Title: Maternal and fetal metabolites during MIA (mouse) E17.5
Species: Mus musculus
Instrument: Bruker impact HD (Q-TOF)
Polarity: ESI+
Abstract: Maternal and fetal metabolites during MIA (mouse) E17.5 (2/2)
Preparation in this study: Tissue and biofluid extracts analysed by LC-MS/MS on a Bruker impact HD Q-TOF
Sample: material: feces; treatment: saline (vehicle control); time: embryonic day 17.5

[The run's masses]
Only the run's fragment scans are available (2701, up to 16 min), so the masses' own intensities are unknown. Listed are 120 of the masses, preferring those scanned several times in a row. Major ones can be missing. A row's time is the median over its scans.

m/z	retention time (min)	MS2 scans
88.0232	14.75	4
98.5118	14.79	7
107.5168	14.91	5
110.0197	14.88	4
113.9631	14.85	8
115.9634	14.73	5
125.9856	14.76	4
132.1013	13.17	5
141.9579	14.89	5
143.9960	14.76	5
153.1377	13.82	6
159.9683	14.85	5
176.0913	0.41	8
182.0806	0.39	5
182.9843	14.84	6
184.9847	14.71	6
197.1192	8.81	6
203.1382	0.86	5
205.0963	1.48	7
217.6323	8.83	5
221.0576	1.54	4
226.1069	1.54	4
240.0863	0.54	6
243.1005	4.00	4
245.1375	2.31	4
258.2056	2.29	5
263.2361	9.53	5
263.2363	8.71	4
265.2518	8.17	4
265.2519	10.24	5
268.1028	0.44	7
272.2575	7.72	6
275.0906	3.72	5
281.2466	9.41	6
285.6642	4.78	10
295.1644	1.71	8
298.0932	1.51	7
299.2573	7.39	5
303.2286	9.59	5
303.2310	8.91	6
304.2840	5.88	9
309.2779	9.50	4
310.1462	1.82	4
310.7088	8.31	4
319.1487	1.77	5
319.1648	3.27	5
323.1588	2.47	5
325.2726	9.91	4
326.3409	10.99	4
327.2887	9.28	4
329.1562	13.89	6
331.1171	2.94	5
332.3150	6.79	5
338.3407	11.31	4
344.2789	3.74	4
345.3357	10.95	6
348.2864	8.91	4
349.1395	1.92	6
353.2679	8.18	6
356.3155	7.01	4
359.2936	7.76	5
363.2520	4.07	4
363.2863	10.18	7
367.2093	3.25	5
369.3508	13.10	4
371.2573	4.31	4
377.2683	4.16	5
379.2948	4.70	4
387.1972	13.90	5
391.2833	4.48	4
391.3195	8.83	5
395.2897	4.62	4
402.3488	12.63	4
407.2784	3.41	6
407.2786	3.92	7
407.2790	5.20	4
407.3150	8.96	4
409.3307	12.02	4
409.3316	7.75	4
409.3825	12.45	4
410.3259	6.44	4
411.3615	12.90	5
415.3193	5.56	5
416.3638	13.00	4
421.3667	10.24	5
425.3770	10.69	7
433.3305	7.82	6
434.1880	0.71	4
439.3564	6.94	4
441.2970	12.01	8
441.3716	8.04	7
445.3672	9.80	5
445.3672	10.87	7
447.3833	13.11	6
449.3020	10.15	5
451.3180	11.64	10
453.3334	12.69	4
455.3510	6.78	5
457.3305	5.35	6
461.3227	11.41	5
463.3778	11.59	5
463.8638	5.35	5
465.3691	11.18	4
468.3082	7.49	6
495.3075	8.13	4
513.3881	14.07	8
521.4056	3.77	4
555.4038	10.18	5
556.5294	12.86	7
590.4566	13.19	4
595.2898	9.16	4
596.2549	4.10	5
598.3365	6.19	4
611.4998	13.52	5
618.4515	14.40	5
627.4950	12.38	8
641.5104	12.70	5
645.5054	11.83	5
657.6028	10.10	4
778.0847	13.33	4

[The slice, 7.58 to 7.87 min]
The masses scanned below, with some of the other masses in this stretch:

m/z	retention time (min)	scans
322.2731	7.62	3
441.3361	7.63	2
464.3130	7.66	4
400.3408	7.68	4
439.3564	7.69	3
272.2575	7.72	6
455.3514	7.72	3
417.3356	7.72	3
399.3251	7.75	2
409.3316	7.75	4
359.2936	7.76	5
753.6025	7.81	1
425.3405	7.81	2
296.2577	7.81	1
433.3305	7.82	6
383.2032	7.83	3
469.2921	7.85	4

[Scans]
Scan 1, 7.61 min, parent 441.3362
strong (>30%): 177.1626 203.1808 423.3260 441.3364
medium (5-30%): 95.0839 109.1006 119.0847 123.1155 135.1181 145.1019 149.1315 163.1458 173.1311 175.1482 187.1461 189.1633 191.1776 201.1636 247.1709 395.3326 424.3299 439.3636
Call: The ion is C29H45O3+.
Fragment ions:
109.1006 = C8H13+
119.0847 = C9H11+
123.1155 = C9H15+
149.1315 = C11H17+
173.1311 = C13H17+
175.1482 = C13H19+
177.1626 = C13H21+
187.1461 = C14H19+
189.1633 = C14H21+
191.1776 = C14H23+
201.1636 = C15H21+
423.3260 = C29H43O2+ (loss of H2O)
441.3364 = C29H45O3+ (precursor)

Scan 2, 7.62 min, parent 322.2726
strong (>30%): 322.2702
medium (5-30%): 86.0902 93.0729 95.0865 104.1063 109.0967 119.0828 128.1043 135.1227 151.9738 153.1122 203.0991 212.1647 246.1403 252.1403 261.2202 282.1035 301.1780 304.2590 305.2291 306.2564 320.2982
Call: The ion is C20H36NO2+.

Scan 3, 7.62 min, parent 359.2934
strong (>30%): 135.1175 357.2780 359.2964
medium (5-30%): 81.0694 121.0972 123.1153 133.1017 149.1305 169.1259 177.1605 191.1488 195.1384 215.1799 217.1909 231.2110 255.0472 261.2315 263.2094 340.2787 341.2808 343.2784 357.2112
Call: Neutral losses: H2O to 341.2808. Fragments with one fitting formula: 133.1017 C10H13+, 81.0694 C6H9+. No confident formula. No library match.

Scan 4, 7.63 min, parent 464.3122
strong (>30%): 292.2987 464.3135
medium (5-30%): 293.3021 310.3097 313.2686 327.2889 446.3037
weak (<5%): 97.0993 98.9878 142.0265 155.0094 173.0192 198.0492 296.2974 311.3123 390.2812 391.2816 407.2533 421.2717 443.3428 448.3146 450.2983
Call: Likely formula C23H46NO6P ([M+H]+, ion C23H47NO6P+). Class: Glycerophospholipids.
Fragment ions:
142.0265 = C2H9NO4P+
155.0094 = C3H8O5P+
173.0192 = C3H10O6P+
292.2987 = C20H38N+ (loss of C3H9O6P)
310.3097 = C20H40NO+ (loss of C3H7O5P)
327.2889 = C20H39O3+ (loss of C3H8NO3P)
407.2533 = C20H40O6P+ (loss of C3H7N)
421.2717 = C21H42O6P+ (loss of C2H5N)
446.3037 = C23H45NO5P+ (loss of H2O)
450.2983 = C22H45NO6P+ (loss of CH2)
464.3135 = C23H47NO6P+ (precursor)

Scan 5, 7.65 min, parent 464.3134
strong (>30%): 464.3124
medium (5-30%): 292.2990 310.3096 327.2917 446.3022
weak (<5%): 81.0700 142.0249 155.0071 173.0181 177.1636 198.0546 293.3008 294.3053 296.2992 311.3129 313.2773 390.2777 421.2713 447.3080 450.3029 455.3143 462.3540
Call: Level 3: C23H46NO6P | [M+H]+ | LPE O-18:2 or isomer. (ether lysophosphatidylethanolamine).
Fragment ions:
292.2990 = C20H38N+ (loss of C3H9O6P)
310.3096 = C20H40NO+ (loss of C3H7O5P)
390.2777 = C20H41NO4P+ (loss of C3H6O2)
446.3022 = C23H45NO5P+ (loss of H2O)
464.3124 = C23H47NO6P+ (precursor)

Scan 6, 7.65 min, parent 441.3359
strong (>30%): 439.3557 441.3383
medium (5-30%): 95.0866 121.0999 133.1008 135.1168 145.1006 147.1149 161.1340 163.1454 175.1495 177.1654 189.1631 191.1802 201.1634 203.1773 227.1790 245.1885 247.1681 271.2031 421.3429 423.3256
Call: Best ion formula, uncertain: C29H45O3+.

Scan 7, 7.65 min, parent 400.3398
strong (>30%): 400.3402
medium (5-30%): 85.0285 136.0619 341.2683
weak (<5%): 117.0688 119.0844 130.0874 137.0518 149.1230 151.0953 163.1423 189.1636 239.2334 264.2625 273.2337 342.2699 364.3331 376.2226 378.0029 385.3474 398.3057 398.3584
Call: The ion is C23H46NO4+. Class: Fatty Acyls.
Fragment ions:
85.0285 = C4H5O2+
117.0688 = C9H9+
119.0844 = C9H11+
151.0953 = C6H15O4+
189.1636 = C14H21+
341.2683 = C20H37O4+ (loss of C3H9N)
400.3402 = C23H46NO4+ (precursor)

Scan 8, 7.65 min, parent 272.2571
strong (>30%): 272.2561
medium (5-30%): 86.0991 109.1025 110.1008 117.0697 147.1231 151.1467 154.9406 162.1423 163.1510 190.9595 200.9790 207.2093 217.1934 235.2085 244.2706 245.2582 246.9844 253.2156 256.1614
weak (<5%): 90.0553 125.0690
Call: Best ion formula, uncertain: C16H34NO2+.

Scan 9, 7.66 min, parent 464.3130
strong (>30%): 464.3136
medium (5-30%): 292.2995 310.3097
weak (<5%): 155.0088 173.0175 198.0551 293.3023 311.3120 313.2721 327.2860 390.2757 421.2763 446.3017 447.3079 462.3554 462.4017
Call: Lipid LPE O-18:2 (C23H46NO6P, [M+H]+), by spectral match. Compound class: ether lysophosphatidylethanolamine.
Fragment ions:
155.0088 = C3H8O5P+
292.2995 = C20H38N+ (loss of C3H9O6P)
310.3097 = C20H40NO+ (loss of C3H7O5P)
390.2757 = C20H41NO4P+ (loss of C3H6O2)
446.3017 = C23H45NO5P+ (loss of H2O)
464.3136 = C23H47NO6P+ (precursor)

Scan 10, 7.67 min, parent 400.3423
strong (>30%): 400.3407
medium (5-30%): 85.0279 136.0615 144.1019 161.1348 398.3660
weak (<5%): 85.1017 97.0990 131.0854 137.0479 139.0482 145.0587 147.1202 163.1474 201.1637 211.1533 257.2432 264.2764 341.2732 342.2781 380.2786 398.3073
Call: The ion is C23H46NO4+. Class: Fatty Acyls.
Fragment ions:
85.0279 = C4H5O2+
85.1017 = C6H13+
131.0854 = C10H11+
144.1019 = C7H14NO2+
163.1474 = C12H19+
201.1637 = C15H21+
400.3407 = C23H46NO4+ (precursor)

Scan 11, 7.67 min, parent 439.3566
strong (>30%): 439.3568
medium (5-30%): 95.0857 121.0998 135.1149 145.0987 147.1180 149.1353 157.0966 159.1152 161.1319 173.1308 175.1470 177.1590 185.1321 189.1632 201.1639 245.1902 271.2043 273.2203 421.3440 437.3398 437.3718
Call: The ion is C30H47O2+.
Fragment ions:
95.0857 = C7H11+
121.0998 = C9H13+
159.1152 = C12H15+
161.1319 = C12H17+
173.1308 = C13H17+
175.1470 = C13H19+
185.1321 = C14H17+
189.1632 = C14H21+
201.1639 = C15H21+
245.1902 = C17H25O+ (loss of C13H22O)
271.2043 = C19H27O+ (loss of C11H20O)
273.2203 = C19H29O+ (loss of C11H18O)
421.3440 = C30H45O+ (loss of H2O)
439.3568 = C30H47O2+ (precursor)

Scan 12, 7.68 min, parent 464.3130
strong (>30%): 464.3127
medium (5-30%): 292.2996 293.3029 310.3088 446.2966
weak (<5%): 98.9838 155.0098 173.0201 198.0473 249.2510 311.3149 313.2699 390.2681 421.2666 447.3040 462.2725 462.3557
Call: Likely formula C23H46NO6P ([M+H]+, ion C23H47NO6P+). Class: Glycerophospholipids.
Fragment ions:
98.9838 = H4O4P+
155.0098 = C3H8O5P+
173.0201 = C3H10O6P+
292.2996 = C20H38N+ (loss of C3H9O6P)
310.3088 = C20H40NO+ (loss of C3H7O5P)
421.2666 = C21H42O6P+ (loss of C2H5N)
464.3127 = C23H47NO6P+ (precursor)
Ranked candidates for C23H46NO6P [M+H]+:
CCCCCC=CCC=CCCCCCCCCNCCOP(=O)(O)OCC(O)CO (in silico) 0.14
something else 0.86

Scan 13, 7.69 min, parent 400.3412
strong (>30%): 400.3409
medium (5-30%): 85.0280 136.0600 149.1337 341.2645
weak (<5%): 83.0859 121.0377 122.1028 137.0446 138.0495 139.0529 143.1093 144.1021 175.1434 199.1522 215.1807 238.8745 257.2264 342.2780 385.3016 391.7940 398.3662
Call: Level 3: CAR 16:0 | C23H45NO4 | [M+H]+.
Fragment ions:
83.0859 = C6H11+
85.0280 = C4H5O2+
136.0600 = C4H10NO4+
144.1021 = C7H14NO2+
400.3409 = C23H46NO4+ (precursor)

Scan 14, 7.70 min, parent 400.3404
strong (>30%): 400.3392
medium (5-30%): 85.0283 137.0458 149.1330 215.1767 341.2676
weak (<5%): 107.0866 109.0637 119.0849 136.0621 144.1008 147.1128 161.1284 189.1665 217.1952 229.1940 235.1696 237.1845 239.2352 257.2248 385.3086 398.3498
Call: Lipid: CAR 16:0 (C23H45NO4, [M+H]+).
Fragment ions:
85.0283 = C4H5O2+
109.0637 = C7H9O+
119.0849 = C9H11+
144.1008 = C7H14NO2+
217.1952 = C16H25+
239.2352 = C16H31O+ (loss of C7H15NO3)
341.2676 = C20H37O4+ (loss of C3H9N)
400.3392 = C23H46NO4+ (precursor)

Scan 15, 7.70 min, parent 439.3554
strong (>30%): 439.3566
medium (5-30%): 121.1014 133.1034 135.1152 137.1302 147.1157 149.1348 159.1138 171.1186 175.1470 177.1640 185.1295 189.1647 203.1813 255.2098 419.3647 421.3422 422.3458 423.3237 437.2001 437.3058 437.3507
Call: The ion is C30H47O2+.

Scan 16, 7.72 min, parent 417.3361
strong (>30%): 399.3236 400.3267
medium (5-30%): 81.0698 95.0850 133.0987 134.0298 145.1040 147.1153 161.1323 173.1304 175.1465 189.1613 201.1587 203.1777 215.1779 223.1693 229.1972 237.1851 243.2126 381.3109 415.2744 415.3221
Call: The ion is C27H45O3+.
Fragment ions:
81.0698 = C6H9+
95.0850 = C7H11+
147.1153 = C11H15+
161.1323 = C12H17+
173.1304 = C13H17+
175.1465 = C13H19+
203.1777 = C15H23+
215.1779 = C16H23+
223.1693 = C14H23O2+ (loss of C13H22O)
237.1851 = C15H25O2+ (loss of C12H20O)
381.3109 = C27H41O+ (loss of 2 H2O)
399.3236 = C27H43O2+ (loss of H2O)
Ranked candidates:
3beta,7beta-Dihydroxy-5beta-cholestan-26-oic acid, CC(CCCC(C)C1CCC2C3C(O)CC4CC(O)CCC4(C)C3CCC12C)C(=O)O as [M+H-H2O]+ 0.14
3beta,12alpha-Dihydroxy-5beta-cholestan-26-oic acid, CC(CCCC(C)C1CCC2C3CCC4CC(O)CCC4(C)C3CC(O)C12C)C(=O)O as [M+H-H2O]+ 0.05
3-hydroxy-5-cholestenoic acid, CC(CCCC(C)C1CCC2C3CC=C4CC(O)CCC4(C)C3CCC12C)C(=O)O as [M+H]+ 0.04
something else 0.77

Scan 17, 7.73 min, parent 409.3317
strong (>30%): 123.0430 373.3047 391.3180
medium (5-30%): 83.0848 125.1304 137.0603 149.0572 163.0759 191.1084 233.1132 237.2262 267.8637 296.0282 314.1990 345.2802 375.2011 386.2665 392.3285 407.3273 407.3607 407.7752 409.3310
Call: The ion is C25H45O4+.
Fragment ions:
83.0848 = C6H11+
123.0430 = C7H7O2+
391.3180 = C25H43O3+ (loss of H2O)
392.3285 = C25H44O3+•
409.3310 = C25H45O4+ (precursor)

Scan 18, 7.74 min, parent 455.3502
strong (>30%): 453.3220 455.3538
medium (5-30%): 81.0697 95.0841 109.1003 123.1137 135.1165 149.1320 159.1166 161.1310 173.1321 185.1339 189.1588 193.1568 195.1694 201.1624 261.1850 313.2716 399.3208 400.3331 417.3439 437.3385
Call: Neutral losses: H2O to 437.3385. Fragments with one fitting formula: 173.1321 C13H17+, 159.1166 C12H15+, 149.1320 C11H17+, 135.1165 C10H15+, 109.1003 C8H13+, 81.0697 C6H9+. No confident formula. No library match.

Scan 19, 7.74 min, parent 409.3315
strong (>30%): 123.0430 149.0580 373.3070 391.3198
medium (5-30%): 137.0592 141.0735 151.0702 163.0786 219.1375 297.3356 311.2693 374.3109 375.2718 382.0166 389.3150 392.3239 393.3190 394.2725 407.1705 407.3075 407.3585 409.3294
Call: The ion is C25H45O4+.
Fragment ions:
123.0430 = C7H7O2+
137.0592 = C8H9O2+
149.0580 = C9H9O2+
219.1375 = C14H19O2+
373.3070 = C25H41O2+ (loss of 2 H2O)
391.3198 = C25H43O3+ (loss of H2O)
409.3294 = C25H45O4+ (precursor)

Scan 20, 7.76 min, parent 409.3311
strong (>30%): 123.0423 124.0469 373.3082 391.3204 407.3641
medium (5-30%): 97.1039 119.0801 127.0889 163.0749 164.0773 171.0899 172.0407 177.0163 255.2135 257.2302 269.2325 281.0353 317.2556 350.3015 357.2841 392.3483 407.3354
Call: Best ion formula, uncertain: C25H45O4+. Some main peaks are unassigned, so the spectrum may be mixed.

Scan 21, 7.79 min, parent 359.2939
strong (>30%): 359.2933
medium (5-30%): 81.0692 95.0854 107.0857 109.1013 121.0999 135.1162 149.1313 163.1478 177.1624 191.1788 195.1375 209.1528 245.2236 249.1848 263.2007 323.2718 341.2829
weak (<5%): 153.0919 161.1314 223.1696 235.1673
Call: The ion is C24H39O2+. Class: Steroids and steroid derivatives.
Fragment ions:
81.0692 = C6H9+
95.0854 = C7H11+
107.0857 = C8H11+
109.1013 = C8H13+
121.0999 = C9H13+
135.1162 = C10H15+
149.1313 = C11H17+
161.1314 = C12H17+ (loss of C12H22O2)
163.1478 = C12H19+ (loss of C12H20O2)
177.1624 = C13H21+ (loss of C11H18O2)
191.1788 = C14H23+ (loss of C10H16O2)
195.1375 = C12H19O2+ (loss of C12H20)
209.1528 = C13H21O2+ (loss of C11H18)
223.1696 = C14H23O2+ (loss of C10H16)
235.1673 = C15H23O2+ (loss of C9H16)
245.2236 = C18H29+ (loss of C6H10O2)
249.1848 = C16H25O2+ (loss of C8H14)
263.2007 = C17H27O2+ (loss of C7H12)
323.2718 = C24H35+ (loss of 2 H2O)
341.2829 = C24H37O+ (loss of H2O)
359.2933 = C24H39O2+ (precursor)

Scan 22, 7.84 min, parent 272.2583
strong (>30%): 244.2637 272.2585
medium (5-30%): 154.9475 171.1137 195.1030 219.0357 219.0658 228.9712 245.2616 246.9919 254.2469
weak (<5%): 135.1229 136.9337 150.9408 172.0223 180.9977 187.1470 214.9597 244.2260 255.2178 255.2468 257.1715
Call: The ion is C16H34NO2+.
Fragment ions:
244.2260 = C14H30NO2+ (loss of C2H4)
244.2637 = C15H34NO+ (loss of CO)
254.2469 = C16H32NO+ (loss of H2O)
272.2585 = C16H34NO2+ (precursor)

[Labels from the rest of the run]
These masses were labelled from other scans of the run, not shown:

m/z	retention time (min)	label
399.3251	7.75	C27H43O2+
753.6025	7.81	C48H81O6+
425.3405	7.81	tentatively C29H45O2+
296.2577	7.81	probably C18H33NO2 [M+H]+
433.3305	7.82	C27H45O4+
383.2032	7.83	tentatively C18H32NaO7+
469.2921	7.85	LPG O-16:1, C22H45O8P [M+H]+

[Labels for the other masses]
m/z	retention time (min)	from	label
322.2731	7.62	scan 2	probably C20H36NO2+
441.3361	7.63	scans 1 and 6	C29H45O3+
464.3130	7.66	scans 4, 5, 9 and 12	putatively LPE O-18:2, C23H46NO6P [M+H]+
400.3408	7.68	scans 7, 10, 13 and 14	CAR 16:0, C23H45NO4 [M+H]+
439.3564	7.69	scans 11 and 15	C30H47O2+
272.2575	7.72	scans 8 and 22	tentatively C16H34NO2+
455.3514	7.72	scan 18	unknown
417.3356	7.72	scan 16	C27H45O3+
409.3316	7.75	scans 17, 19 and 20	C25H45O4+
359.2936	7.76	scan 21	C24H39O2+